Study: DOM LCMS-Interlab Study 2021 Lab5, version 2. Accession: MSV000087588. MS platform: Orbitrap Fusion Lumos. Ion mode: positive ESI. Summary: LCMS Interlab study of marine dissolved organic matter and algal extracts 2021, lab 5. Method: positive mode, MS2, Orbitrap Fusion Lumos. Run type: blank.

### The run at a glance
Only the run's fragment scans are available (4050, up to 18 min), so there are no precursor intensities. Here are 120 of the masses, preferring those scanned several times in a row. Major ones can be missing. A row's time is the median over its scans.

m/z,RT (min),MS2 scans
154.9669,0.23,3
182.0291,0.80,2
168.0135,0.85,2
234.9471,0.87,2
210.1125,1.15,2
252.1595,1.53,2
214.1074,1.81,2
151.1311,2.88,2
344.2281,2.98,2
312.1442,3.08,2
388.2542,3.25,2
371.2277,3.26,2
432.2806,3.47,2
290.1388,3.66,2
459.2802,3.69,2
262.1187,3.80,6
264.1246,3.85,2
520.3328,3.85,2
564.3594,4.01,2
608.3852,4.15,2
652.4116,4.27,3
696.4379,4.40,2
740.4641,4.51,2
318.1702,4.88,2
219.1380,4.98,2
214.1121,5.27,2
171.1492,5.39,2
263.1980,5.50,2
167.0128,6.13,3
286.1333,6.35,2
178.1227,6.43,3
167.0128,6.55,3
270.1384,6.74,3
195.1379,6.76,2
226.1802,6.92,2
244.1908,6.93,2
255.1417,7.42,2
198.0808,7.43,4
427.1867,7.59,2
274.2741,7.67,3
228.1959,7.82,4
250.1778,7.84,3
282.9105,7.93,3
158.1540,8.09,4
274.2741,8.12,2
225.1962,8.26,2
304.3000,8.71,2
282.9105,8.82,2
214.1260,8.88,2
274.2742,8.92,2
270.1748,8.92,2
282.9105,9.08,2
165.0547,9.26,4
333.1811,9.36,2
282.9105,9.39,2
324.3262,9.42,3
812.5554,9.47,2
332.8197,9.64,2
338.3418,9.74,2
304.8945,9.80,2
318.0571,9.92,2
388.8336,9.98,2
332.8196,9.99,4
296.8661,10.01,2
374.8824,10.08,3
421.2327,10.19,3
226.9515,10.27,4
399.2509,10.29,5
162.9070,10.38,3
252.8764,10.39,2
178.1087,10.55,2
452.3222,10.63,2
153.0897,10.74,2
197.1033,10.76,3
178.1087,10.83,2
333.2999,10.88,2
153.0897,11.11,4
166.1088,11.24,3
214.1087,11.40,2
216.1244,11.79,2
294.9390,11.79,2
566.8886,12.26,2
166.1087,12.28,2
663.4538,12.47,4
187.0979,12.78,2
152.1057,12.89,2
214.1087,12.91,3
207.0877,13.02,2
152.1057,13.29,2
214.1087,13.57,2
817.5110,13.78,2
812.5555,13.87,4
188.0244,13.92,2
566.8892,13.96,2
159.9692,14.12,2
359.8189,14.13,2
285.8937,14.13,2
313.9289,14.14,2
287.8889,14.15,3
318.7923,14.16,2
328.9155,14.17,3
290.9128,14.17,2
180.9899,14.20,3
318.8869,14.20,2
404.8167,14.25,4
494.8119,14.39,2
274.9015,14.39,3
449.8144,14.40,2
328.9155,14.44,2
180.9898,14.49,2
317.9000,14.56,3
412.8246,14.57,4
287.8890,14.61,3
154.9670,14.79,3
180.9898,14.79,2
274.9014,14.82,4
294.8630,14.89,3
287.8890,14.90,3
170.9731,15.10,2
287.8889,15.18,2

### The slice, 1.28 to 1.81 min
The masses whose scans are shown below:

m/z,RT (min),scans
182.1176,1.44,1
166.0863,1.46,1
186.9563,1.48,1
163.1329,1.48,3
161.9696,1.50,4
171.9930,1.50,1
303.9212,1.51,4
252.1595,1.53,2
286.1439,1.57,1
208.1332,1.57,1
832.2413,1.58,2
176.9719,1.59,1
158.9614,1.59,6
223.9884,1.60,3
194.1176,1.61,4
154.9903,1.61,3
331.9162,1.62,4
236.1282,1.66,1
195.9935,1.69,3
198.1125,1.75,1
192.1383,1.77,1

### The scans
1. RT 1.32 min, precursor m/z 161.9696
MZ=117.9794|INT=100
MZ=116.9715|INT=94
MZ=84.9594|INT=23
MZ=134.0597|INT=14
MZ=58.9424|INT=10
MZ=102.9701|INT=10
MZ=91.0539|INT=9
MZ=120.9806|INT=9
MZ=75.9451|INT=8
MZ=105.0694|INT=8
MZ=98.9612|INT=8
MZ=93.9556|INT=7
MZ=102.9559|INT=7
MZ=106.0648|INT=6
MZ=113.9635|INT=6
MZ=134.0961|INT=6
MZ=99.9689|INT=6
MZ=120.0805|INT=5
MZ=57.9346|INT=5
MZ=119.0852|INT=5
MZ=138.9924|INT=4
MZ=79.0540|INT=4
Likely inorganic or metal-containing ion.

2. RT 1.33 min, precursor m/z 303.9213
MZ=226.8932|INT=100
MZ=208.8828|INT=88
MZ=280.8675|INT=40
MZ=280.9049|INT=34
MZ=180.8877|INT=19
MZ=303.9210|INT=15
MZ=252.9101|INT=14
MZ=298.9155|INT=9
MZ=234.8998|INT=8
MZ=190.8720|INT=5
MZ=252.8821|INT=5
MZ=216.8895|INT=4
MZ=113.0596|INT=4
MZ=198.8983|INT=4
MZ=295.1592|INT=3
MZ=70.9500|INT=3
Likely inorganic or metal-containing ion.

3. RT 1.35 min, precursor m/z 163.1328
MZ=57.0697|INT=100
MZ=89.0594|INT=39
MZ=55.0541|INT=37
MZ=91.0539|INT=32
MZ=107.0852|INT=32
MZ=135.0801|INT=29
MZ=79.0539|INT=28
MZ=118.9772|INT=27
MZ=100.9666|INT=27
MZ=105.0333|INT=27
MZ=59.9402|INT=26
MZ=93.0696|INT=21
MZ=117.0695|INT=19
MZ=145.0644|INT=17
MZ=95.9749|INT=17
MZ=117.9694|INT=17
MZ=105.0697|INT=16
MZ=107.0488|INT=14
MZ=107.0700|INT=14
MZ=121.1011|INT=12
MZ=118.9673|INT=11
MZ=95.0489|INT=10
Likely formula C8H18O3 ([M+H]+, ion C8H19O3+).

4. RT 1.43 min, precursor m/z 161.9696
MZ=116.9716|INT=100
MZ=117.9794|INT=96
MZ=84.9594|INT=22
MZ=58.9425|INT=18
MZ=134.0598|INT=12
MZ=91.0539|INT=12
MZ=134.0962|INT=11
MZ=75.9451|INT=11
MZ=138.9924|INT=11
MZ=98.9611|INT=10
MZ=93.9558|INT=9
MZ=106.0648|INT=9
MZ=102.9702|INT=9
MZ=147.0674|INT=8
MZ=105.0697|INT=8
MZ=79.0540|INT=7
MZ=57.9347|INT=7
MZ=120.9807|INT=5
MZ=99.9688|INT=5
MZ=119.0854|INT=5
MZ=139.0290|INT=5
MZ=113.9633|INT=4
Likely inorganic or metal-containing ion.

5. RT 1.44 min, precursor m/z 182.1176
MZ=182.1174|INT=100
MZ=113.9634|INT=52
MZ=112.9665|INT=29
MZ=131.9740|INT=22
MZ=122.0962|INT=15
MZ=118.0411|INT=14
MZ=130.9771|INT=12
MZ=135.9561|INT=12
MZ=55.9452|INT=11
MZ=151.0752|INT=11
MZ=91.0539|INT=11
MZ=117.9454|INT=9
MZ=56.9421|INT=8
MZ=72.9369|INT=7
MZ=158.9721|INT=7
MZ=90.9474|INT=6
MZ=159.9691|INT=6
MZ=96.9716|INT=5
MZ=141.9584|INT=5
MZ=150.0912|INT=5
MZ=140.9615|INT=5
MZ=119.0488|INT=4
Tentative composition C10H16NO2+.

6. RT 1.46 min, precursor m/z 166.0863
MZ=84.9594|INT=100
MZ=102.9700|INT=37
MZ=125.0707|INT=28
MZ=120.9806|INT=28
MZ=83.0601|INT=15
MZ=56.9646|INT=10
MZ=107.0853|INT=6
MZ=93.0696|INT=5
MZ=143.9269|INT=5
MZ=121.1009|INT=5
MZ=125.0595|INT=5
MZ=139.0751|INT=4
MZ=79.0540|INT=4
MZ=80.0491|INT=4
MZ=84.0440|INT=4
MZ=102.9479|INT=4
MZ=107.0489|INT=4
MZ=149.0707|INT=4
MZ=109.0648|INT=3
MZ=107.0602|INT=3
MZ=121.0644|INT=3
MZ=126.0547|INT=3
Composition C9H12NO2+; not identified further. This scan alone may not settle the call. Some main peaks are unassigned, so the spectrum may be mixed.

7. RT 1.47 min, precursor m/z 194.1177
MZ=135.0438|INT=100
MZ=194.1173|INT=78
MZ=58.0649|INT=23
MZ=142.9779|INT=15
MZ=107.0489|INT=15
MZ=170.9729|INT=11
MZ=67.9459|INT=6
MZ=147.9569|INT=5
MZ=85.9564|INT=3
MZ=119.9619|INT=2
Likely formula C11H16NO2 ([M]+, ion C11H16NO2+).
Assigned peaks:
m/z 58.0649 C3H8N+
m/z 107.0489 C7H7O+ loss of C4H9NO
m/z 135.0438 C8H7O2+ loss of C3H9N
m/z 194.1173 C11H16NO2+ (precursor)
Candidates for C11H16NO2 [M]+, with the chance of each:
(4-carboxyphenyl)methyl-trimethylazanium, C[N+](C)(C)Cc1ccc(C(=O)O)cc1: 0.56
(3-carboxyphenyl)methyl-trimethylazanium, C[N+](C)(C)Cc1cccc(C(=O)O)c1: 0.06
something else: 0.38

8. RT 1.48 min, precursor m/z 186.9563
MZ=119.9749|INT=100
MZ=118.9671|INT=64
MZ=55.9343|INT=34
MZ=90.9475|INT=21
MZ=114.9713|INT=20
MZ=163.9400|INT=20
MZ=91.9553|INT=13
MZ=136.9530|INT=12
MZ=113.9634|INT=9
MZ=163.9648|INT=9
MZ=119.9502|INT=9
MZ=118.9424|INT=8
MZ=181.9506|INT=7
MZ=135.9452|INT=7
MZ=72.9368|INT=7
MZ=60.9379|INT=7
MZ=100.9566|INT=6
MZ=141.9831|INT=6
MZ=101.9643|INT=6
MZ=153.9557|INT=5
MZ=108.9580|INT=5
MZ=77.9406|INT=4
Likely inorganic or metal-containing ion.

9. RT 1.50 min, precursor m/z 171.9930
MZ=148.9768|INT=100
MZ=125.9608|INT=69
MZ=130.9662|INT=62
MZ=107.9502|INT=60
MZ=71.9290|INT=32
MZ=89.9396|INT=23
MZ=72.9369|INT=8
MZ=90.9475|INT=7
Likely inorganic or metal-containing ion.

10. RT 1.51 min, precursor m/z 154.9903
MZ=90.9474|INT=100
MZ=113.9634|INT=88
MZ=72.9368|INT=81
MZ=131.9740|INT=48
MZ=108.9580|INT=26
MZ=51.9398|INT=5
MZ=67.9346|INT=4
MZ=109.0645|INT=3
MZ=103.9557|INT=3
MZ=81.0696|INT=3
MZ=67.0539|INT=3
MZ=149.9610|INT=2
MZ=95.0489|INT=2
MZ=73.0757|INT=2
Likely inorganic or metal-containing ion.

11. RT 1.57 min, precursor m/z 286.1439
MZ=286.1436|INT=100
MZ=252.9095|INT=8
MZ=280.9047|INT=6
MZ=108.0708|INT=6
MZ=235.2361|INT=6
Tentative composition C17H20NO3+. This scan alone may not settle the call.

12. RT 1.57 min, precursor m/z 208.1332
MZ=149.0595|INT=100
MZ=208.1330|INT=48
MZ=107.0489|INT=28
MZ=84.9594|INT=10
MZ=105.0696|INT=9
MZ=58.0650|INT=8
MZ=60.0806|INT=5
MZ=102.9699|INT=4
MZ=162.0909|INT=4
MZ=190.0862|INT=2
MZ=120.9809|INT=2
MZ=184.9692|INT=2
Composition C12H18NO2+; not identified further.
Assigned peaks:
m/z 58.0650 C3H8N+
m/z 60.0806 C3H10N+
m/z 105.0696 C8H9+
m/z 107.0489 C7H7O+
m/z 149.0595 C9H9O2+ loss of C3H9N
m/z 208.1330 C12H18NO2+ (precursor)

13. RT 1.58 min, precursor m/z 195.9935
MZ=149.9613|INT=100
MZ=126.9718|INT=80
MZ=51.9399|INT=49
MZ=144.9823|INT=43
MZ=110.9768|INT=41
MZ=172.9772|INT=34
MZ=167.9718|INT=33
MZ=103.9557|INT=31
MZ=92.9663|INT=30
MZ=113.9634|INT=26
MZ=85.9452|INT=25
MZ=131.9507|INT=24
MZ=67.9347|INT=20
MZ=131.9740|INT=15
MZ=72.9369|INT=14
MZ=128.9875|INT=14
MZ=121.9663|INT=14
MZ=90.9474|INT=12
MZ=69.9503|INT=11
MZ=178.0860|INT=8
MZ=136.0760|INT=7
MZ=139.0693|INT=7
Likely inorganic or metal-containing ion.

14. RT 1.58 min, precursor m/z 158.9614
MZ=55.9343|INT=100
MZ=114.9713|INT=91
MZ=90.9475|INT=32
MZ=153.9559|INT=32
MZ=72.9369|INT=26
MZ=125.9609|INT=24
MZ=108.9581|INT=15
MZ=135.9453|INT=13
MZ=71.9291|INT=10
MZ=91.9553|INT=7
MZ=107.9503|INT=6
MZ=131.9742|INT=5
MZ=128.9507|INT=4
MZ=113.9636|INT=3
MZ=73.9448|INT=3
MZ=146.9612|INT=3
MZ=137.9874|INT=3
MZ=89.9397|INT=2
Likely salt cluster ion.

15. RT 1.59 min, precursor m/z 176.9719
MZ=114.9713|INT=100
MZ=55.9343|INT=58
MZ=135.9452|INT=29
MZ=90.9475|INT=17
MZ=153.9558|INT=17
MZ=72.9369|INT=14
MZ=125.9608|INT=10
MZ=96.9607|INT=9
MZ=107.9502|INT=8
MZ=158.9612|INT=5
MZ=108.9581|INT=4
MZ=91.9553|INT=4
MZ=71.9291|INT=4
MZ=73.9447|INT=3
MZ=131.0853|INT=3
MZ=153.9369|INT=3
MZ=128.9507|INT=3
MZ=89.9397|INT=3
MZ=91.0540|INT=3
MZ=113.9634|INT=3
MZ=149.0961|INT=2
Likely inorganic or metal-containing ion.

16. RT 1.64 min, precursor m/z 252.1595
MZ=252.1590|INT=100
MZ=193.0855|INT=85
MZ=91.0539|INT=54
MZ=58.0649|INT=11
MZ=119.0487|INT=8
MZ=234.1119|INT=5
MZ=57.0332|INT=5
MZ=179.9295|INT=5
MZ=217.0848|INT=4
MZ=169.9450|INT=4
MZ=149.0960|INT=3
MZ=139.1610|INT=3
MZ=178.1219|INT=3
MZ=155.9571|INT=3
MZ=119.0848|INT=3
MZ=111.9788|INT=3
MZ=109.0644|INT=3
Likely formula C14H22NO3 ([M]+, ion C14H22NO3+).
Assigned peaks:
m/z 57.0332 C3H5O+
m/z 58.0649 C3H8N+
m/z 91.0539 C7H7+
m/z 119.0487 C8H7O+
m/z 193.0855 C11H13O3+ loss of C3H9N
m/z 252.1590 C14H22NO3+ (precursor)
Candidates for C14H22NO3 [M]+, with the chance of each:
C[N+](C)(C)CCOC(=O)C(O)Cc1ccccc1 (in silico): 0.14
something else: 0.86

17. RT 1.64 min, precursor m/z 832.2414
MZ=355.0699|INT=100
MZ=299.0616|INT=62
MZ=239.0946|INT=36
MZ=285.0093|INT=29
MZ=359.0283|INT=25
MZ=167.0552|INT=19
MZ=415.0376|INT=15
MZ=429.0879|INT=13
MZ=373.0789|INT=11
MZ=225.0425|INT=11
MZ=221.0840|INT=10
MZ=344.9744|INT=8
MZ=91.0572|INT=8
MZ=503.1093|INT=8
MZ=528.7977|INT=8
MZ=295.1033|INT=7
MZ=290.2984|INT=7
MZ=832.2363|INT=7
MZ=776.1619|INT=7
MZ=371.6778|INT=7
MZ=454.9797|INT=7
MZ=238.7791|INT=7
Likely siloxane background ion.

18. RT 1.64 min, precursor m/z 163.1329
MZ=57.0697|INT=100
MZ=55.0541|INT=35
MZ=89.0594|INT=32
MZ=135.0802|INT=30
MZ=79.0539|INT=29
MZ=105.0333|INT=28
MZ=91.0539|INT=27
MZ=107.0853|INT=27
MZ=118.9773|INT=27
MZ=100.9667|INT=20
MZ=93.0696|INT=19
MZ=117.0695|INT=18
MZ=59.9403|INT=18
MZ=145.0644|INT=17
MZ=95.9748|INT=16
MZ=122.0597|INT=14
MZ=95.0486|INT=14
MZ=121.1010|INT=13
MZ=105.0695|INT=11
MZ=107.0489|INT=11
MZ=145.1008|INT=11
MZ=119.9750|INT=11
Likely formula C8H18O3 ([M+H]+, ion C8H19O3+).

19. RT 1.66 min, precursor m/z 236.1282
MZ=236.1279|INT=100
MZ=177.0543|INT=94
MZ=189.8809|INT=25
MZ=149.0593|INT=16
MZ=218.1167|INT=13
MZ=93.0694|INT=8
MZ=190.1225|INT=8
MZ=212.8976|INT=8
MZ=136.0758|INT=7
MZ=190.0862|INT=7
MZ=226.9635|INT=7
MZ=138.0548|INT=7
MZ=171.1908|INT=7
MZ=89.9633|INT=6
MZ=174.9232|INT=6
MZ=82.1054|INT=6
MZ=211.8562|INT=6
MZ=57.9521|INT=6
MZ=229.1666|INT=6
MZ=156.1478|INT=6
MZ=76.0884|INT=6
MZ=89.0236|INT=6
Likely formula C13H17NO3 ([M+H]+, ion C13H18NO3+).
Assigned peaks:
m/z 89.0236 C3H5O3+
m/z 93.0694 C7H9+
m/z 136.0758 C8H10NO+
m/z 138.0548 C7H8NO2+ loss of C6H10O
m/z 149.0593 C9H9O2+ loss of C4H9NO
m/z 177.0543 C10H9O3+ loss of C3H9N
m/z 190.0862 C11H12NO2+ loss of C2H6O
m/z 190.1225 C12H16NO+ loss of CH2O2
m/z 218.1167 C13H16NO2+ loss of H2O
m/z 236.1279 C13H18NO3+ (precursor)

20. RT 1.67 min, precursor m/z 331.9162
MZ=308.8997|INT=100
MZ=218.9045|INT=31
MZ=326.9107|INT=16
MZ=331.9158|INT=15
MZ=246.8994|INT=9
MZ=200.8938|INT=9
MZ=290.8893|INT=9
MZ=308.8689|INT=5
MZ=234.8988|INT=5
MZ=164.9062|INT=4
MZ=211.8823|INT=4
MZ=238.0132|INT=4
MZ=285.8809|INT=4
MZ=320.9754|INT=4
Likely inorganic or metal-containing ion.

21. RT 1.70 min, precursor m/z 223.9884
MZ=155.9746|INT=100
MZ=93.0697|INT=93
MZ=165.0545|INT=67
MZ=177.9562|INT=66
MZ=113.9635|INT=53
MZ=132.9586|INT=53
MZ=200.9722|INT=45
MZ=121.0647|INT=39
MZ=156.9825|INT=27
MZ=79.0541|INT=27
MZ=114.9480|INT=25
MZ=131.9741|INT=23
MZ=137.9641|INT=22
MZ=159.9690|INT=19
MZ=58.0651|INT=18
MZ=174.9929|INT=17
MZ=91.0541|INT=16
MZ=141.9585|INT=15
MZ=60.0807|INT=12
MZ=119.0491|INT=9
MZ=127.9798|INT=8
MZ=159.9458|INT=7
Likely inorganic or metal-containing ion.

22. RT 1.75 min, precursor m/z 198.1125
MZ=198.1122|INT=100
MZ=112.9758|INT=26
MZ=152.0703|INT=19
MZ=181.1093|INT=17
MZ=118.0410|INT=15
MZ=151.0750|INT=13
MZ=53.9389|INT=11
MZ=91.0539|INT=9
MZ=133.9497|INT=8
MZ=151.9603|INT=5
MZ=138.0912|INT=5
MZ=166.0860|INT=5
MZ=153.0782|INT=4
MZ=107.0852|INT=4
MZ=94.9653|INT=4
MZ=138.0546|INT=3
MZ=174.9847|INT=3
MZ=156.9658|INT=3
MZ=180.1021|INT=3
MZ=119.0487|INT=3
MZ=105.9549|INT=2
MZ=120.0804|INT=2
Likely formula C10H15NO3 ([M+H]+, ion C10H16NO3+).
Assigned peaks:
m/z 91.0539 C7H7+
m/z 107.0852 C8H11+ loss of C2H5NO3
m/z 118.0410 C8H6O+•
m/z 119.0487 C8H7O+
m/z 120.0804 C8H10N+ loss of C2H6O3
m/z 138.0546 C7H8NO2+ loss of C3H8O
m/z 138.0912 C8H12NO+ loss of C2H4O2
m/z 151.0750 C9H11O2+ loss of CH5NO
m/z 152.0703 C8H10NO2+ loss of C2H6O
m/z 166.0860 C9H12NO2+ loss of CH4O
m/z 180.1021 C10H14NO2+ loss of H2O
m/z 181.1093 C10H15NO2+•
m/z 198.1122 C10H16NO3+ (precursor)

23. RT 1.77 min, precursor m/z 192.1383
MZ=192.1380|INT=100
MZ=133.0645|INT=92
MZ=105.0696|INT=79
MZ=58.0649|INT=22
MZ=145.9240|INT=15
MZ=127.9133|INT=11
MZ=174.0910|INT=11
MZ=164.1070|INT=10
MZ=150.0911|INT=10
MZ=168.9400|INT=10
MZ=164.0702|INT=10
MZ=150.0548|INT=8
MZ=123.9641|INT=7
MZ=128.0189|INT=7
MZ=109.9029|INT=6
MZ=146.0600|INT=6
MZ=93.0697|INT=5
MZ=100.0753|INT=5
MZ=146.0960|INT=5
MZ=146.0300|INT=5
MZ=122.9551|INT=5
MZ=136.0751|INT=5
Tentatively (4-acetylphenyl)methyl-trimethylazanium, CC(=O)c1ccc(C[N+](C)(C)C)cc1 (C12H18NO, [M]+). This scan alone may not settle the call.
Assigned peaks:
m/z 58.0649 C3H8N+
m/z 93.0697 C7H9+ loss of C5H9NO
m/z 100.0753 C5H10NO+ loss of C7H8
m/z 105.0696 C8H9+ loss of C4H9NO
m/z 133.0645 C9H9O+ loss of C3H9N
m/z 136.0751 C8H10NO+ loss of C4H8
m/z 146.0960 C10H12N+ loss of C2H6O
m/z 150.0911 C9H12NO+ loss of C3H6
m/z 164.1070 C10H14NO+ loss of C2H4
m/z 192.1380 C12H18NO+ (precursor)
Candidates for C12H18NO [M]+, with the chance of each:
(4-acetylphenyl)methyl-trimethylazanium, CC(=O)c1ccc(C[N+](C)(C)C)cc1: 0.70
something else: 0.30

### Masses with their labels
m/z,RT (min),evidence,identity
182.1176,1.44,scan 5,tentatively C10H16NO2+
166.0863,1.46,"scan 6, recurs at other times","probably C9H12NO2+ (the spectrum may be mixed) (perhaps background, or a peak's tail)"
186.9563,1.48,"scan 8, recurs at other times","probably an inorganic or metal-containing ion (perhaps background, or a peak's tail)"
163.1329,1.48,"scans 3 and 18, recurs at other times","probably C8H18O3 [M+H]+ (perhaps background, or a peak's tail)"
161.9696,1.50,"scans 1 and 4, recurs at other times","probably an inorganic or metal-containing ion (perhaps background, or a peak's tail)"
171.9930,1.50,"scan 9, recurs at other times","probably an inorganic or metal-containing ion (perhaps background, or a peak's tail)"
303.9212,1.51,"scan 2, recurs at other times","probably an inorganic or metal-containing ion (perhaps background, or a peak's tail)"
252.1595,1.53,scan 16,probably C14H22NO3 [M]+
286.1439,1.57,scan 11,tentatively C17H20NO3+
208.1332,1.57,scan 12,C12H18NO2+
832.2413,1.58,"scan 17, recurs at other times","probably a siloxane background ion (perhaps background, or a peak's tail)"
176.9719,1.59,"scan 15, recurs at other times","probably an inorganic or metal-containing ion (perhaps background, or a peak's tail)"
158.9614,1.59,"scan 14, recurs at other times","probably a salt cluster ion (perhaps background, or a peak's tail)"
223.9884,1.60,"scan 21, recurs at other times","probably an inorganic or metal-containing ion (perhaps background, or a peak's tail)"
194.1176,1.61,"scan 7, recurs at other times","probably C11H16NO2 [M]+ (perhaps background, or a peak's tail)"
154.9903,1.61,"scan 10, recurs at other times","probably an inorganic or metal-containing ion (perhaps background, or a peak's tail)"
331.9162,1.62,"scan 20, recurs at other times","probably an inorganic or metal-containing ion (perhaps background, or a peak's tail)"
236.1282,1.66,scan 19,probably C13H17NO3 [M+H]+
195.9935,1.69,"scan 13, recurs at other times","probably an inorganic or metal-containing ion (perhaps background, or a peak's tail)"
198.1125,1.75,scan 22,probably C10H15NO3 [M+H]+
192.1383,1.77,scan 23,"tentatively (4-acetylphenyl)methyl-trimethylazanium, C12H18NO [M]+"